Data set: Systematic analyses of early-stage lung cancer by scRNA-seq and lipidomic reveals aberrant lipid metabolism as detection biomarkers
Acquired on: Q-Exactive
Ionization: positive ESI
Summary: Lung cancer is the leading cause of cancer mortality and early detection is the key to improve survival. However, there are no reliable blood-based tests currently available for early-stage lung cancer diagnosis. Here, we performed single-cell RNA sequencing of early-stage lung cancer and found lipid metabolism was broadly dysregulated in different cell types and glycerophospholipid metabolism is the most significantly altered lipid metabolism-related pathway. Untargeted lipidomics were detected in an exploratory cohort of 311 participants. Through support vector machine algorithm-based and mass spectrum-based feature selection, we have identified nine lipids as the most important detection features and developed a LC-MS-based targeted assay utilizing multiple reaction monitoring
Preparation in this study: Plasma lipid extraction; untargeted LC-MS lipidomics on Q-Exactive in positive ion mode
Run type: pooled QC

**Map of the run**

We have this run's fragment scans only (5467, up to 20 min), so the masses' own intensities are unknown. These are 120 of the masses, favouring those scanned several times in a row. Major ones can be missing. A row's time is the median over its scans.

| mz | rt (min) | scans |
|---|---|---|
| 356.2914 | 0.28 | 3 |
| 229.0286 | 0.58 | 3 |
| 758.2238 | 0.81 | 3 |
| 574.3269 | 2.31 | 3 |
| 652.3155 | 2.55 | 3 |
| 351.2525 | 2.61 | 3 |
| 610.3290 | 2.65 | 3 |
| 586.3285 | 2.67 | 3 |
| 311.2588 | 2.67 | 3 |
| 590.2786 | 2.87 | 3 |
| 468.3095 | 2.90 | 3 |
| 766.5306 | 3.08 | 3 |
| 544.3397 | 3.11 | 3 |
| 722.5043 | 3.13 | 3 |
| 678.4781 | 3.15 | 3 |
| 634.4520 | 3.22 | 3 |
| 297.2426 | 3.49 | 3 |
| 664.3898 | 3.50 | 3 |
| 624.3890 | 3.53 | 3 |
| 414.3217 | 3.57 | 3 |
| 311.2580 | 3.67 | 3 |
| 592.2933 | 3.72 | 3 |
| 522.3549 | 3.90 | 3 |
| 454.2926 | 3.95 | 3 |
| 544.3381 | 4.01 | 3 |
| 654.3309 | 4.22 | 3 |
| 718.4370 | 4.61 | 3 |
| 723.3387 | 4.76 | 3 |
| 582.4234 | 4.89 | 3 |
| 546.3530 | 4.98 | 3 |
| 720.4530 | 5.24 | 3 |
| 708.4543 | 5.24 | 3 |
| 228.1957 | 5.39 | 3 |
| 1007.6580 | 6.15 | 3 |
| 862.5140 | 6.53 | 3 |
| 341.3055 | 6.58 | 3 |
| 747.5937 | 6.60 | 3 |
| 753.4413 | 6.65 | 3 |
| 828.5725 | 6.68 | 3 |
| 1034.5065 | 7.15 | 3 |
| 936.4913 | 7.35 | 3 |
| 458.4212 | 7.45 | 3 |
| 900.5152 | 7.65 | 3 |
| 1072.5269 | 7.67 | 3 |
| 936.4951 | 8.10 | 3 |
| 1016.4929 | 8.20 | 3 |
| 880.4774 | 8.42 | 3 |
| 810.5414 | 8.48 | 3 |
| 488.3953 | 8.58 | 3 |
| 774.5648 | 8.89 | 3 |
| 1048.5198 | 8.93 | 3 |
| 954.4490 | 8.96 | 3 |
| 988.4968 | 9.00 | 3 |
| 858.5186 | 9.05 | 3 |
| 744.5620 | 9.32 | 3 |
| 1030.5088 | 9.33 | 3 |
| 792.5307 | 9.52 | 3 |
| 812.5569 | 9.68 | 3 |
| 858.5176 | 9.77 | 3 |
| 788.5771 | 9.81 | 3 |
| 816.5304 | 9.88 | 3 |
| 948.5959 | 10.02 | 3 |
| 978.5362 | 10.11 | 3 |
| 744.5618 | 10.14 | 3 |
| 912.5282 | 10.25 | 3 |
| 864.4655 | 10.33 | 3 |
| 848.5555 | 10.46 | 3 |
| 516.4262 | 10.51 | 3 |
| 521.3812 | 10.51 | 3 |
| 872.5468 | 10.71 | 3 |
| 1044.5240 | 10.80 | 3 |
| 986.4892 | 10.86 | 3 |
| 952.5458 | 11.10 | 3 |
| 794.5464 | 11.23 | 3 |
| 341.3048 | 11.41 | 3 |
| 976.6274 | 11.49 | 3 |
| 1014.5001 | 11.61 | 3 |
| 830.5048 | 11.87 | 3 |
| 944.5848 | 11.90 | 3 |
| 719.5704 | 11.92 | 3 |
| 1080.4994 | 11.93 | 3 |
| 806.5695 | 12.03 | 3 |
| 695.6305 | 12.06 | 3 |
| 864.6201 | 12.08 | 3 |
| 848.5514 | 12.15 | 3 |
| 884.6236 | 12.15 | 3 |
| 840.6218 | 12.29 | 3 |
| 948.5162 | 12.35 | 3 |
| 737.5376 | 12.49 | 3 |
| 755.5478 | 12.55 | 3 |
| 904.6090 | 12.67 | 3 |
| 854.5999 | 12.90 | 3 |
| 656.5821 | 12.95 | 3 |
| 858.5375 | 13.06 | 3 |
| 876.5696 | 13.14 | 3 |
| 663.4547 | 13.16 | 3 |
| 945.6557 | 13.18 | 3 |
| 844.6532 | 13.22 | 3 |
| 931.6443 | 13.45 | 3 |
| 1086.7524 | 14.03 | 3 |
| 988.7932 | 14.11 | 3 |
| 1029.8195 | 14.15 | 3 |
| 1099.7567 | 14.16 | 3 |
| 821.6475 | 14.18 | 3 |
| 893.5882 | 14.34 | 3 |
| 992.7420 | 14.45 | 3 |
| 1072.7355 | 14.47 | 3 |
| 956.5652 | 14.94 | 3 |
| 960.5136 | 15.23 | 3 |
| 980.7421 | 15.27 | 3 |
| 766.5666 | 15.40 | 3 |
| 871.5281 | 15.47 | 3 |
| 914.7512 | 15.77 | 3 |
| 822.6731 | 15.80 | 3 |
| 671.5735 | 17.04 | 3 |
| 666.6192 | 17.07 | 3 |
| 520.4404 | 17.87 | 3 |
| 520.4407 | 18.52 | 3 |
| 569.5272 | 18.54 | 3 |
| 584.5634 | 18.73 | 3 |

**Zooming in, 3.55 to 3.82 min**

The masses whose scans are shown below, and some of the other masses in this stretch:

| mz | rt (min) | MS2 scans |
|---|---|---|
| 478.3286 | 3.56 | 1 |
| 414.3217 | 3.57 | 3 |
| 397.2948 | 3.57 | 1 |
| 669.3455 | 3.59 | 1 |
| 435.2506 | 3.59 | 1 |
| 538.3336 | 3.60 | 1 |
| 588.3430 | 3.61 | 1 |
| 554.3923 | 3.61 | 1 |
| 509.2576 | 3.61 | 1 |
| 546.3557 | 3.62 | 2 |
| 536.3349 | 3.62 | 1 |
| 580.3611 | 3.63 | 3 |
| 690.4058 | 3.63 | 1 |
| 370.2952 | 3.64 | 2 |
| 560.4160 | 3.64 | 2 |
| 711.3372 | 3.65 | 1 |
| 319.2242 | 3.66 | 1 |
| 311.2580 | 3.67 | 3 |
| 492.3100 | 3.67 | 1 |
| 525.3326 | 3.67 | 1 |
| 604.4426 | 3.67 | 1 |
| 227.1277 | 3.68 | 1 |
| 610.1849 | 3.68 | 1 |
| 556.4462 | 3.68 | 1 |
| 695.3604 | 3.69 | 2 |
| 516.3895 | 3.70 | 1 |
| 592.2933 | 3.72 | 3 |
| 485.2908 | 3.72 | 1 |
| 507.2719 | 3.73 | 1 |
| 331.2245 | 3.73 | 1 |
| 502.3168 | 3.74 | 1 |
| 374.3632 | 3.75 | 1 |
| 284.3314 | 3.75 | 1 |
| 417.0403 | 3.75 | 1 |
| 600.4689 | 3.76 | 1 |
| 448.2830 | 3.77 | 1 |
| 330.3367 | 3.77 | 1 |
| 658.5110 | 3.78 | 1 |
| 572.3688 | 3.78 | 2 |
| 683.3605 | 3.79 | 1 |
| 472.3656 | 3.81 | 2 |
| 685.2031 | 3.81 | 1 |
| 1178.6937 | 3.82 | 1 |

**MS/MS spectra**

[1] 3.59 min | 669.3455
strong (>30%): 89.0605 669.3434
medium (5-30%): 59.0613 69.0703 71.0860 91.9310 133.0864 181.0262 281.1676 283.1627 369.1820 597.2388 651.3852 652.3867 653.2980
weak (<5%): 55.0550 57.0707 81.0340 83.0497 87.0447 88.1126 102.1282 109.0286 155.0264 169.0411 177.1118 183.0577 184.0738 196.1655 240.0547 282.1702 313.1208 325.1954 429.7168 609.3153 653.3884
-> Composition C32H54NaO13+; not identified further. Another ion of the same compound would help confirm this.

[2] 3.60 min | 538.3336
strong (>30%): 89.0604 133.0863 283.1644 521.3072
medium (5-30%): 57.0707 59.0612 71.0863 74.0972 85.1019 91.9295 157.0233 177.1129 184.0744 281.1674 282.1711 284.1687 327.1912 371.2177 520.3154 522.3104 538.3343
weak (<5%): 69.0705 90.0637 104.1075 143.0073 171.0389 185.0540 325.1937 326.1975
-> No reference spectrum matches. Candidate ion formulas, none certain: C24H48N3O10+, score 0.53. If C24H48N3O10+: fragments: 521.3072 C24H45N2O10+, 282.1711 C15H24NO4+, 281.1674 C18H21N2O+, 177.1129 C8H17O4+, 133.0863 C6H13O3+, 89.0604 C4H9O2+, 85.1019 C6H13+, 74.0972 C4H12N+, 71.0863 C5H11+, 59.0612 C2H7N2+, 57.0707 C4H9+. Neutral losses: NH3 to 521.3072.

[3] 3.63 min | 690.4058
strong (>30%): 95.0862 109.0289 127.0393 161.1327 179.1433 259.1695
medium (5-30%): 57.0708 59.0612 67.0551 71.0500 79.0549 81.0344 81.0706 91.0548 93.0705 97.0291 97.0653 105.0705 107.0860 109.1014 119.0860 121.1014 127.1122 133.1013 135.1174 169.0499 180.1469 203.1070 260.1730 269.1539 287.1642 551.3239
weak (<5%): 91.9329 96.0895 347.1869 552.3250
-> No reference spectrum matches. Candidate ion formulas, none certain: C34H60NO13+, score 0.20. Low-mass fragments fit 135.1174 C10H15+, 121.1014 C9H13+, 119.0860 C9H11+, 109.1014 C8H13+, 107.0860 C8H11+, 105.0705 C8H9+, 95.0862 C7H11+, 93.0705 C7H9+, 91.0548 C7H7+, 81.0706 C6H9+, 79.0549 C6H7+, 67.0551 C5H7+, 59.0612 C2H7N2+, 57.0708 C4H9+.

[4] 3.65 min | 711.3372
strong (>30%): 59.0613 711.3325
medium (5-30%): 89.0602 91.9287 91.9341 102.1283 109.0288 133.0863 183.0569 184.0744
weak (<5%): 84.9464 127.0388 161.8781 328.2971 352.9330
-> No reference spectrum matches. No formula scored well. Low-mass fragments fit 102.1283 C6H16N+, 89.0602 C4H9O2+, 59.0613 C2H7N2+.

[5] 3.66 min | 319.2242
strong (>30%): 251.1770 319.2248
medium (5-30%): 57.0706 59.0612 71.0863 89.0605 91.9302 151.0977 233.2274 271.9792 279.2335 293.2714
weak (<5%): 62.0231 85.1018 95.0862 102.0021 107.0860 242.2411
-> Tentatively the lipid FA 18:2;O (C18H32O3, [M+Na]+). Another ion of the same compound would help confirm this.
Peaks: 319.2248 C18H32NaO3+ precursor; 279.2335 C18H31O2+ loss of HNaO; 233.2274 C17H29+ loss of CH3NaO3; 107.0860 C8H11+; 95.0862 C7H11+; 85.1018 C6H13+; 71.0863 C5H11+; 57.0706 C4H9+

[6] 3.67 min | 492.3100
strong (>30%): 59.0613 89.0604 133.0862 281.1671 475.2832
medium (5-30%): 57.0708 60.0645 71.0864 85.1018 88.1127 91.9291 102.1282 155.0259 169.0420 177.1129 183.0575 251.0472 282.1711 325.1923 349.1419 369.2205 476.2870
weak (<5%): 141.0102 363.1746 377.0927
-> Best ion formula, uncertain: C25H47ClNO6+.
Peaks: 475.2832 C25H44ClO6+ loss of NH3; 349.1419 C16H26ClO6+ loss of C9H21N; 251.0472 C13H12ClO3+; 183.0575 C10H12ClO+; 169.0420 C9H10ClO+; 155.0259 C8H8ClO+; 141.0102 C7H6ClO+; 85.1018 C6H13+; 71.0864 C5H11+; 57.0708 C4H9+

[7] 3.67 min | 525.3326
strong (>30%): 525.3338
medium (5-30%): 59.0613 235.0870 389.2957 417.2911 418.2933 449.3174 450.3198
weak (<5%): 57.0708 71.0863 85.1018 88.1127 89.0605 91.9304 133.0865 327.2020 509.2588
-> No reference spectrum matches. No formula scored well. Low-mass fragments fit 89.0605 C4H9O2+, 88.1127 C5H14N+, 85.1018 C6H13+, 71.0863 C5H11+, 59.0613 C2H7N2+, 57.0708 C4H9+.

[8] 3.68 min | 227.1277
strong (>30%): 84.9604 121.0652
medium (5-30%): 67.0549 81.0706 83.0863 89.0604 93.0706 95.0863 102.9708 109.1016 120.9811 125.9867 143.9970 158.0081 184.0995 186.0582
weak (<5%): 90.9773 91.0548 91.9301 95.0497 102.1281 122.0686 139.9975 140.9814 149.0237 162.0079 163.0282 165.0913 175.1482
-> Best ion formula, uncertain: C12H19O4+. Some main peaks are unassigned, so the spectrum may be mixed.

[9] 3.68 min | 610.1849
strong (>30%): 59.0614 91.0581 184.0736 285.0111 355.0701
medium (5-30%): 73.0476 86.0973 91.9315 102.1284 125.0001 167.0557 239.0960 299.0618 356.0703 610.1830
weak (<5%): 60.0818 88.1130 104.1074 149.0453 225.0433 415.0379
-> Likely siloxane background ion. A better scan would help confirm this.

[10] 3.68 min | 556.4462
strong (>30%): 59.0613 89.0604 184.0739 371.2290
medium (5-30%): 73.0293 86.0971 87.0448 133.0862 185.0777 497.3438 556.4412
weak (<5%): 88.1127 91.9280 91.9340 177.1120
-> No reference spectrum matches. No formula scored well. Low-mass fragments fit 89.0604 C4H9O2+, 87.0448 C4H7O2+, 86.0971 C5H12N+, 73.0293 C3H5O2+, 59.0613 C2H7N2+.

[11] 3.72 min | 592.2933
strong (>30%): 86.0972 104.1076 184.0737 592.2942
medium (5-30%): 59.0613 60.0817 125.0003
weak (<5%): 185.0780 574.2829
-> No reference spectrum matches. No formula scored well. Low-mass fragments fit 104.1076 C5H14NO+, 86.0972 C5H12N+, 60.0817 C3H10N+, 59.0613 C2H7N2+.

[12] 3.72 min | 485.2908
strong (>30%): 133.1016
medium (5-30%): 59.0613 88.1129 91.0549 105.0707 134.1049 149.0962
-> [M+H]+ of C29H40O6, probably CCCc1ccc(C2OC(C(O)CO)C3OC(c4ccc(CCC)cc4)OC(CCC)C3O2)cc1. Likely class: Benzene and substituted derivatives.
Peaks: 149.0962 C10H13O+; 133.1016 C10H13+; 105.0707 C8H9+; 91.0549 C7H7+ benzyl/tropylium
Candidates for C29H40O6 [M+H]+, with the chance of each: CCCc1ccc(C2OC(C(O)CO)C3OC(c4ccc(CCC)cc4)OC(CCC)C3O2)cc1 0.74; something else 0.26

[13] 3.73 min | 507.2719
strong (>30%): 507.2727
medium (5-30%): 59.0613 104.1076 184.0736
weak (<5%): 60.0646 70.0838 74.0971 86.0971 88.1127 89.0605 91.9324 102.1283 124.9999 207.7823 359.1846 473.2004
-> Elutes with scan 12, and the two masses fit one molecule, C29H40O6, as [M+H]+ there and [M+Na]+ here. Without that clue: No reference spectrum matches. No formula scored well. Low-mass fragments fit 104.1076 C5H14NO+, 102.1283 C6H16N+, 88.1127 C5H14N+, 86.0971 C5H12N+, 59.0613 C2H7N2+.

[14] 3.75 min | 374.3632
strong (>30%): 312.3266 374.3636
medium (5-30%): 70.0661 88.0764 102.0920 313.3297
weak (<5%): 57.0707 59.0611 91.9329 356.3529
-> Tentatively 2-[hexadecyl-[2-(2-hydroxyethoxy)ethyl]amino]ethanol, CCCCCCCCCCCCCCCCN(CCO)CCOCCO or a related isomer (C22H47NO3, [M+H]+).
Peaks: 374.3636 C22H48NO3+ precursor; 356.3529 C22H46NO2+ loss of H2O; 312.3266 C20H42NO+ loss of C2H6O2; 102.0920 C5H12NO+; 88.0764 C4H10NO+; 70.0661 C4H8N+; 57.0707 C4H9+

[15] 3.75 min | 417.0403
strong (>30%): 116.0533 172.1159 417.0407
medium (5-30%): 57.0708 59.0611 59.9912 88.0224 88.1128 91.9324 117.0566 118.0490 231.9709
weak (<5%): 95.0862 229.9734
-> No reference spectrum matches. Candidate ion formulas, none certain: C13H18N2NaO8S2+, score 0.18. Low-mass fragments fit 88.1128 C5H14N+, 59.0611 C2H7N2+, 57.0708 C4H9+.

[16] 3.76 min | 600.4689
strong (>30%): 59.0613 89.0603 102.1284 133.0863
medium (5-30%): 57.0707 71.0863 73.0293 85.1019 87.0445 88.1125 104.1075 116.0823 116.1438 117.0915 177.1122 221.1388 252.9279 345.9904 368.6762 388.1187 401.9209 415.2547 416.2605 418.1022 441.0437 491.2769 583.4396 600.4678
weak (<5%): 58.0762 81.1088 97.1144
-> Best ion formula, uncertain: C30H66NO10+. Likely class: Organooxygen compounds.
Peaks: 600.4678 C30H66NO10+ precursor; 415.2547 C18H39O10+ loss of C12H27N; 221.1388 C10H21O5+; 177.1122 C8H17O4+; 133.0863 C6H13O3+; 117.0915 C6H13O2+; 89.0603 C4H9O2+; 87.0445 C4H7O2+; 85.1019 C6H13+; 73.0293 C3H5O2+; 71.0863 C5H11+; 57.0707 C4H9+

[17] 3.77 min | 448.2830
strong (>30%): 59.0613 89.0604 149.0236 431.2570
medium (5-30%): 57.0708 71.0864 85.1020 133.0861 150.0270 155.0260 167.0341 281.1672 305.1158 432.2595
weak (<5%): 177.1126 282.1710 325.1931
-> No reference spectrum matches. Candidate ion formulas, none certain: C21H42N3O5S+, score 0.43. Neutral losses: NH3 to 431.2570. Low-mass fragments fit 89.0604 C4H9O2+, 85.1020 C6H13+, 71.0864 C5H11+, 59.0613 C2H7N2+, 57.0708 C4H9+.

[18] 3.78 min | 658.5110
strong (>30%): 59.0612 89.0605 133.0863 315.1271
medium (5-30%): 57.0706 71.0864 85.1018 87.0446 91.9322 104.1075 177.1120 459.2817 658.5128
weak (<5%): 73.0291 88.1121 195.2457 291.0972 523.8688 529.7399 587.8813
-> C33H72NO11+; most likely C33H68O11 as [M+NH4]+. No structure assigned. Likely class: Organooxygen compounds.
Peaks: 658.5128 C33H72NO11+ precursor; 459.2817 C20H43O11+ loss of C13H29N; 177.1120 C8H17O4+; 133.0863 C6H13O3+; 89.0605 C4H9O2+; 87.0446 C4H7O2+; 85.1018 C6H13+; 71.0864 C5H11+; 57.0706 C4H9+
Candidates for C33H68O11 [M+NH4]+, with the chance of each: C13-Alcohol-10-ethoxylate, CCCCCCCCCCCCCOCCOCCOCCOCCOCCOCCOCCOCCOCCOCCO 0.23; CCCCCCCCCCCC(C)OCCOCCOCCOCCOCCOCCOCCOCCOCCOCCO 0.16; something else 0.61

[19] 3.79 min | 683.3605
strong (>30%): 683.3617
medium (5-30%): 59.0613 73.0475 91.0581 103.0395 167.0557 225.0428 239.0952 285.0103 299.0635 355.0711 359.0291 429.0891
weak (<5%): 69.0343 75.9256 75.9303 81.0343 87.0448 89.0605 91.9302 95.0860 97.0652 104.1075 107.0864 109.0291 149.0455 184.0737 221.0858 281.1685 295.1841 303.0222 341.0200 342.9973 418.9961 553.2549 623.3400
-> Likely siloxane background ion.

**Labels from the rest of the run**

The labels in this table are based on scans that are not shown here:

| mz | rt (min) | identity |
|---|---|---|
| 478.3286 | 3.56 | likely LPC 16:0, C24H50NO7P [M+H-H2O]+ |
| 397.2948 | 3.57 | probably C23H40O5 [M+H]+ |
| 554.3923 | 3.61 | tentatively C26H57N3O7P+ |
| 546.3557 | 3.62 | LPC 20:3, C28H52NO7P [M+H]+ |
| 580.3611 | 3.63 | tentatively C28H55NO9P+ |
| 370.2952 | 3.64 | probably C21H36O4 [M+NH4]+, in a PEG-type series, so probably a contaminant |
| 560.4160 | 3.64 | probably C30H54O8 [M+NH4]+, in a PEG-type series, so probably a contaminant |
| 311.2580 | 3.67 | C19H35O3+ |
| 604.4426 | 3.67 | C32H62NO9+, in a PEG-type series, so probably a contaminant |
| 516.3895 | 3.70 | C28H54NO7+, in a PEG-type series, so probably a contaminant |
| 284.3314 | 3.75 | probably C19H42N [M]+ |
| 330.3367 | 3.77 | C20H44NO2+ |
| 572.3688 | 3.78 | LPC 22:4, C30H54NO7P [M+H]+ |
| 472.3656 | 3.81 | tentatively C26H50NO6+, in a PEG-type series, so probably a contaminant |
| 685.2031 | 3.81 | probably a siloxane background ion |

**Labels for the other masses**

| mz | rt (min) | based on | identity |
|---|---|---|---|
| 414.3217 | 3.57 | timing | probably [M+NH4]+ of the molecule that gives 397.2948 (C23H40O5) |
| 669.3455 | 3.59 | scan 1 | probably C32H54NaO13+ |
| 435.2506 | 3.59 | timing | probably [M+K]+ of the molecule that gives 397.2948 (C23H40O5) |
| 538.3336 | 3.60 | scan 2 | not assigned |
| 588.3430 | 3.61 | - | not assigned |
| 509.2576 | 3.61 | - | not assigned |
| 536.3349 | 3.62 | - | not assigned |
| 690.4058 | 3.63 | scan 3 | not assigned |
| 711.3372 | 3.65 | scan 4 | not assigned |
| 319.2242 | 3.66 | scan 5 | tentatively FA 18:2;O, C18H32O3 [M+Na]+ |
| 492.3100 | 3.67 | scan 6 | tentatively C25H47ClNO6+ |
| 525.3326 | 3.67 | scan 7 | not assigned |
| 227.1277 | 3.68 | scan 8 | tentatively C12H19O4+ (the spectrum may be mixed) |
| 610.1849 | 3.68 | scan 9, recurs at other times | probably a siloxane background ion (perhaps background, or a peak's tail) |
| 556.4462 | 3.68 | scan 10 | not assigned |
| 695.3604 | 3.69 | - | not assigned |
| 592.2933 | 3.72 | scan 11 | not assigned |
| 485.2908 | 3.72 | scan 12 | likely CCCc1ccc(C2OC(C(O)CO)C3OC(c4ccc(CCC)cc4)OC(CCC)C3O2)cc1, C29H40O6 [M+H]+ |
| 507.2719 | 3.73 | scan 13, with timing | probably [M+Na]+ of the molecule that gives 485.2908 (C29H40O6) |
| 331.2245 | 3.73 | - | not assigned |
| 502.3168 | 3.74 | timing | probably [M+NH4]+ of the molecule that gives 485.2908 (C29H40O6) |
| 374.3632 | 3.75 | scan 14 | tentatively 2-[hexadecyl-[2-(2-hydroxyethoxy)ethyl]amino]ethanol or an isomer, C22H47NO3 [M+H]+, usually a lab contaminant |
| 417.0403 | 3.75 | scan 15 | not assigned |
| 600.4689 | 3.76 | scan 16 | tentatively C30H66NO10+ |
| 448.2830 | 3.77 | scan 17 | not assigned |
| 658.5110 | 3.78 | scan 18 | probably C33H68O11 [M+NH4]+ |
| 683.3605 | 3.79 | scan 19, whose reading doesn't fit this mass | not assigned |
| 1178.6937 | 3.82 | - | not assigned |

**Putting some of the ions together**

- At 3.57 min, 3 masses probably come from one molecule, C23H40O5: 397.2948 [M+H]+, 414.3217 [M+NH4]+ and 435.2506 [M+K]+.
- At 3.72 min, 3 masses probably come from one molecule, likely CCCc1ccc(C2OC(C(O)CO)C3OC(c4ccc(CCC)cc4)OC(CCC)C3O2)cc1 (C29H40O6): 485.2908 [M+H]+, 507.2719 [M+Na]+ and 502.3168 [M+NH4]+.